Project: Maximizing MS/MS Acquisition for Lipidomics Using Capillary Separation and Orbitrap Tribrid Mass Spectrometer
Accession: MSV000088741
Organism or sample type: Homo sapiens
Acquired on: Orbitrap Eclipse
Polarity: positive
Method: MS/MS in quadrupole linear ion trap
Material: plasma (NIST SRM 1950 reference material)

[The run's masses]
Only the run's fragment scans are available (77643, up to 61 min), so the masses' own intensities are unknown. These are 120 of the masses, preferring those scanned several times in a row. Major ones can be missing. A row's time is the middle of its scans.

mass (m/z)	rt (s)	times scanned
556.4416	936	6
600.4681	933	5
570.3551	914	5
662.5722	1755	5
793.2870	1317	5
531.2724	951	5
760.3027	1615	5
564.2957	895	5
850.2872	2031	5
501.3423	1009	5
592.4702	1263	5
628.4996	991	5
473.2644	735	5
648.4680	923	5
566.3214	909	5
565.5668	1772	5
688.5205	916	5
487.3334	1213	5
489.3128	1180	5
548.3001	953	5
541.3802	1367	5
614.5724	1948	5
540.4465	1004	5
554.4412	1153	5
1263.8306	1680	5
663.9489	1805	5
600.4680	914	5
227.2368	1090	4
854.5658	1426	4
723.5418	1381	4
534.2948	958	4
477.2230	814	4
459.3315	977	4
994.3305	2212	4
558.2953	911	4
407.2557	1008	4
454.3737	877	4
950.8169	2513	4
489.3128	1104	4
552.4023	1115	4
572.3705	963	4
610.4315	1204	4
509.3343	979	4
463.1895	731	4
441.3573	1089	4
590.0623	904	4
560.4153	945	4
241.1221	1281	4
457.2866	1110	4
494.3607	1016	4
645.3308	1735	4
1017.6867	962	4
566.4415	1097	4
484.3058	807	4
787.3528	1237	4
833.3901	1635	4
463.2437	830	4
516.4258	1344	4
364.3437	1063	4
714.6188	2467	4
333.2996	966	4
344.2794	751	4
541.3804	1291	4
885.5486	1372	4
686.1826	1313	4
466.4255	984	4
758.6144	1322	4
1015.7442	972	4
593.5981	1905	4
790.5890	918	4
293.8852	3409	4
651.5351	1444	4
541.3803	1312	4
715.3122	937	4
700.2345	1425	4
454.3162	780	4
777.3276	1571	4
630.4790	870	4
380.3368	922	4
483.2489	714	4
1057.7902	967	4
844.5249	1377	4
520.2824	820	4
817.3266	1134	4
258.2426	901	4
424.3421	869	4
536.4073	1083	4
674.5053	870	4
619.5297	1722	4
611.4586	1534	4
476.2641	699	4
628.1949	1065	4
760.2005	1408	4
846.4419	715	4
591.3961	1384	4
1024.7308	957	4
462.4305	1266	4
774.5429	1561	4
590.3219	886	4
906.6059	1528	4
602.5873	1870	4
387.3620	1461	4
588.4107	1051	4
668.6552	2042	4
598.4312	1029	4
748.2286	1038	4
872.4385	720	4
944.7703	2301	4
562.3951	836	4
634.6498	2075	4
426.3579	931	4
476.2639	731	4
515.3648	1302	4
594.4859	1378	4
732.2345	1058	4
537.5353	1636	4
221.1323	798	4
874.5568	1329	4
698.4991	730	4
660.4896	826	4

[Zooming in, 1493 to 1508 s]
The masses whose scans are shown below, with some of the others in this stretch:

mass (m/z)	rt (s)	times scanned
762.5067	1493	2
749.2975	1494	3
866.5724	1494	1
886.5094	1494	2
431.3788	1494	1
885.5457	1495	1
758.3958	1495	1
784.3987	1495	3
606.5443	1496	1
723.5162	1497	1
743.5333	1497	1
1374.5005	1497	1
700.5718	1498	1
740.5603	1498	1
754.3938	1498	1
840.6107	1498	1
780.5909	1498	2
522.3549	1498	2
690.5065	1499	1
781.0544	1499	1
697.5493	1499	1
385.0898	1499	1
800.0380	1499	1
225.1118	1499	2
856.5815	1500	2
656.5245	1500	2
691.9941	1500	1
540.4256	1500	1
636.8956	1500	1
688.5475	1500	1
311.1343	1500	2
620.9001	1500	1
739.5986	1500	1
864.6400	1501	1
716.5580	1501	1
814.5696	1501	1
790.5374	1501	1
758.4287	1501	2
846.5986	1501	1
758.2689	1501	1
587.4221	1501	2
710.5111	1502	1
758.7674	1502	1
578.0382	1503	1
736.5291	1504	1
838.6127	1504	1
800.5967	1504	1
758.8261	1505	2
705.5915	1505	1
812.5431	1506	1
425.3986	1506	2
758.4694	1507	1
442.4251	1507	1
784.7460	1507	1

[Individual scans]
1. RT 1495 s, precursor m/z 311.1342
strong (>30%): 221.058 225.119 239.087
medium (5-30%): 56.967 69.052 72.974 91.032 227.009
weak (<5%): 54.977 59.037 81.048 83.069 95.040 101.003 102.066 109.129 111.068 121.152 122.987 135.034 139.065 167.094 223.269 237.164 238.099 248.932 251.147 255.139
Likely siloxane background ion. This scan alone may not settle the call. (p = 0.93)

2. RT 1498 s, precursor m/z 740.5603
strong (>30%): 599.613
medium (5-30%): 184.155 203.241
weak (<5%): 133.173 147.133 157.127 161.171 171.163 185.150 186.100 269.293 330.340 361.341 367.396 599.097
Ion formula probably C42H79NO7P+. This scan alone may not settle the call. Some main peaks are unassigned, so the spectrum may be mixed.

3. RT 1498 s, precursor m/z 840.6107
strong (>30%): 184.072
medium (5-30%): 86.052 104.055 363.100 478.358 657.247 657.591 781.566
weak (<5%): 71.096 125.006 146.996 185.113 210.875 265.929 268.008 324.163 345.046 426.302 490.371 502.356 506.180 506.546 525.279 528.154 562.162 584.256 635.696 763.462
Tentatively the lipid PS O-41:4 (C47H86NO9P, [M+H]+). (p = 0.57).
Peaks:
  184.072: C5H15NO4P+
  657.591: C40H82O4P+

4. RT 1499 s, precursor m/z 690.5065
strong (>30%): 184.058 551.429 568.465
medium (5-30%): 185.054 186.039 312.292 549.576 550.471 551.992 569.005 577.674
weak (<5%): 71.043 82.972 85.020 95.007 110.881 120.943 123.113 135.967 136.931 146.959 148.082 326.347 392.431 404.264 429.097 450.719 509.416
Ion formula probably C37H73NO8P+.

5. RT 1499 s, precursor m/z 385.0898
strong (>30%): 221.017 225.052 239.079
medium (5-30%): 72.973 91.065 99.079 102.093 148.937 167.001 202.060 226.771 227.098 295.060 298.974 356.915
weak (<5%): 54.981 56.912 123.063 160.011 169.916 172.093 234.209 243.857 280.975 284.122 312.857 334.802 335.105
Ion formula probably C18H18NaO8+. Some main peaks are unassigned, so the spectrum may be mixed.

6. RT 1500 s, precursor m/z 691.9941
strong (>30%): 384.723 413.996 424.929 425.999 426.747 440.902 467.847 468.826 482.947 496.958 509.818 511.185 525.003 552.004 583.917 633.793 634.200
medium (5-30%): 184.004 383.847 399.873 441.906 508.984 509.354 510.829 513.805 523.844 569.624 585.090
Likely inorganic or metal-containing ion. (p = 0.65)

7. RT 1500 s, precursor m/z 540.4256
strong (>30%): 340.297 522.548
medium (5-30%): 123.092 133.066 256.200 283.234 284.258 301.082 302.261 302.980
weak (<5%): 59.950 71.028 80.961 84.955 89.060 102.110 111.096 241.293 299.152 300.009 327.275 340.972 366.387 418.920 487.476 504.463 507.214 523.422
Ion formula probably C31H58NO6+. (p = 0.58).
Peaks:
  284.258: C17H34NO2+

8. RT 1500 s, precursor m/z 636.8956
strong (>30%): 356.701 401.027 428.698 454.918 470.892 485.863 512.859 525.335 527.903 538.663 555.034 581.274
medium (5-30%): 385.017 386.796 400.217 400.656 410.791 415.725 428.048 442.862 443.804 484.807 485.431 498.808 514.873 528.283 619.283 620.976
Likely inorganic or metal-containing ion. (p = 0.65)

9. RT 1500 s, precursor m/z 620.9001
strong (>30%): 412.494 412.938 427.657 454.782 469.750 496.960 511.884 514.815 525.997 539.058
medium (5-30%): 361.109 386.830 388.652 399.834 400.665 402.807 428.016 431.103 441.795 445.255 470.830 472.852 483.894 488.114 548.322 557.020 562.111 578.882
Likely inorganic or metal-containing ion. (p = 0.65)

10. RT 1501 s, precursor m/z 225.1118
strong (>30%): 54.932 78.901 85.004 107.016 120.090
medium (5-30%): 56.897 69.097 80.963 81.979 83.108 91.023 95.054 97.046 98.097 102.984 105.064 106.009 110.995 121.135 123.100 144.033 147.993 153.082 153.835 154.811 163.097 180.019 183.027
Ion formula probably C12H17O4+. This scan alone may not settle the call. Some main peaks are unassigned, so the spectrum may be mixed.

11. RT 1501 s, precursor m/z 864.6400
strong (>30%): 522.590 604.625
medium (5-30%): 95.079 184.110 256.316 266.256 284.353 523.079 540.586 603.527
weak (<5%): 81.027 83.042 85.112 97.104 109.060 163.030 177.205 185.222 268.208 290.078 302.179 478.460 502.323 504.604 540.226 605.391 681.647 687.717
Ion formula probably C46H90NO13+. This scan alone may not settle the call.

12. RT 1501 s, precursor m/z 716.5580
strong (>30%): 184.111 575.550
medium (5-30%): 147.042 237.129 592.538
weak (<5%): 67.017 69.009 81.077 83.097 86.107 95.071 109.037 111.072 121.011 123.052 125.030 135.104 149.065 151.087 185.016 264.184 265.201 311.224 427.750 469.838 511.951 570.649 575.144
Tentatively the lipid PC O-32:2 (C40H78NO7P, [M+H]+). (p = 0.52).
Peaks:
  184.111: C13H14N+
  575.550: C35H76O3P+

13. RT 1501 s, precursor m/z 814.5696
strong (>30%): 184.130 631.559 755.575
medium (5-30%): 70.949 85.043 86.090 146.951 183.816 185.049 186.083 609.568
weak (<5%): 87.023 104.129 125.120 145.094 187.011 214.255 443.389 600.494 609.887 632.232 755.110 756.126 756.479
Ion formula probably C46H82NNaO7P+. This scan alone may not settle the call.

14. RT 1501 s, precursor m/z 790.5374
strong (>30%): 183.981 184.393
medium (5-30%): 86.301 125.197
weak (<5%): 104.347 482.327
Ion formula probably C45H77NO8P+. Some main peaks are unassigned, so the spectrum may be mixed.

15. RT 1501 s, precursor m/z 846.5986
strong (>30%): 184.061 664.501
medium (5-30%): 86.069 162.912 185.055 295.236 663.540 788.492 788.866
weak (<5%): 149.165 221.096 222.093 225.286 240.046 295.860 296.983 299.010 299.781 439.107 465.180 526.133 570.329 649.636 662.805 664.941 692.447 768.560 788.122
Ion formula probably C49H85NO8P+. This scan alone may not settle the call.

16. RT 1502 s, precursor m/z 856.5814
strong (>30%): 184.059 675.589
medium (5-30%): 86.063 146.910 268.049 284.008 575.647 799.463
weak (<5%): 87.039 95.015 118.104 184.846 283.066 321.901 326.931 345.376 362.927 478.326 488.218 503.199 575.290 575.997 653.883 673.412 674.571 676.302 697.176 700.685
Tentatively the lipid PC 40:6 (C48H84NO8P, [M+Na]+). This scan alone may not settle the call. (p = 0.57).
Peaks:
  184.059: C8H10NO4+

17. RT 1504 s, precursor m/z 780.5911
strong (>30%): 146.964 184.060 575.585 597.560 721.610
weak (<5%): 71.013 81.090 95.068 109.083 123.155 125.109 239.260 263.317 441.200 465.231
Ion formula probably C45H83NO7P+.
Peaks:
  184.060: C8H10NO4+
  597.560: C41H73O2+

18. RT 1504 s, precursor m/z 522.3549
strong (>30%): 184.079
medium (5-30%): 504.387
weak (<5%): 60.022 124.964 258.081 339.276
The ion is C26H53NO7P+. This scan alone may not settle the call. Some main peaks are unassigned, so the spectrum may be mixed.

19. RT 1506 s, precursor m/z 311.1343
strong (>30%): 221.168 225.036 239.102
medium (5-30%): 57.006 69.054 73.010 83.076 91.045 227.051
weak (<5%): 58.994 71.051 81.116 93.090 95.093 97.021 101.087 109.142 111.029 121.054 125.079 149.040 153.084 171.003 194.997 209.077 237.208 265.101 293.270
Likely siloxane background ion. This scan alone may not settle the call. (p = 0.93)

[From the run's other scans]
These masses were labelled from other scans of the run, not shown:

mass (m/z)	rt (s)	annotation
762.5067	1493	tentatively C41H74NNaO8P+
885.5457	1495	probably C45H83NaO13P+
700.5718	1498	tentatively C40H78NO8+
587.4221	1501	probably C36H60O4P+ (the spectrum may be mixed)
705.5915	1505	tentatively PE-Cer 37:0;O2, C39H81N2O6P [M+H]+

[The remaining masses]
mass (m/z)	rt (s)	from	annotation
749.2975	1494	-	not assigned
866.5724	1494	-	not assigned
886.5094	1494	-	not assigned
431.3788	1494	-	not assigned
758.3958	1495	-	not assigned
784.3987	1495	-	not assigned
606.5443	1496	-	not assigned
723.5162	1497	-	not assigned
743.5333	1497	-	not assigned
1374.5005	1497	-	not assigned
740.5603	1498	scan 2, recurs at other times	tentatively C42H79NO7P+ (the spectrum may be mixed) (perhaps background, or a peak's tail)
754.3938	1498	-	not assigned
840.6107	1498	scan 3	tentatively PS O-41:4, C47H86NO9P [M+H]+
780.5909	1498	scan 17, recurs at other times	tentatively C45H83NO7P+ (perhaps background, or a peak's tail)
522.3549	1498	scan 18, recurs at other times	probably C26H53NO7P+ (the spectrum may be mixed) (perhaps background, or a peak's tail)
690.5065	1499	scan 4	tentatively C37H73NO8P+
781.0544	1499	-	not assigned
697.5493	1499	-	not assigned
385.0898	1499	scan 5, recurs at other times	tentatively C18H18NaO8+ (the spectrum may be mixed) (perhaps background, or a peak's tail)
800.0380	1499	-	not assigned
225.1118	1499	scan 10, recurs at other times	tentatively C12H17O4+ (the spectrum may be mixed) (perhaps background, or a peak's tail)
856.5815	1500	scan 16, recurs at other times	tentatively PC 40:6, C48H84NO8P [M+Na]+ (perhaps background, or a peak's tail)
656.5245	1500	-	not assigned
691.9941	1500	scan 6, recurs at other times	probably an inorganic or metal-containing ion (perhaps background, or a peak's tail)
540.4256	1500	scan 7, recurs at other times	tentatively C31H58NO6+ (perhaps background, or a peak's tail)
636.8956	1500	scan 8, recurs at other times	probably an inorganic or metal-containing ion (perhaps background, or a peak's tail)
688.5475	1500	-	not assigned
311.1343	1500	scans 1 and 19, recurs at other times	probably a siloxane background ion (perhaps background, or a peak's tail)
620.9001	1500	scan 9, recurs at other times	probably an inorganic or metal-containing ion (perhaps background, or a peak's tail)
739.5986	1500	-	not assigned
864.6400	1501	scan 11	tentatively C46H90NO13+
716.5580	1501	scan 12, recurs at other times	tentatively PC O-32:2, C40H78NO7P [M+H]+ (perhaps background, or a peak's tail)
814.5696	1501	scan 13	tentatively C46H82NNaO7P+
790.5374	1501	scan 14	tentatively C45H77NO8P+ (the spectrum may be mixed)
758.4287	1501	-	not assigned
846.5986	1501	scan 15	tentatively C49H85NO8P+
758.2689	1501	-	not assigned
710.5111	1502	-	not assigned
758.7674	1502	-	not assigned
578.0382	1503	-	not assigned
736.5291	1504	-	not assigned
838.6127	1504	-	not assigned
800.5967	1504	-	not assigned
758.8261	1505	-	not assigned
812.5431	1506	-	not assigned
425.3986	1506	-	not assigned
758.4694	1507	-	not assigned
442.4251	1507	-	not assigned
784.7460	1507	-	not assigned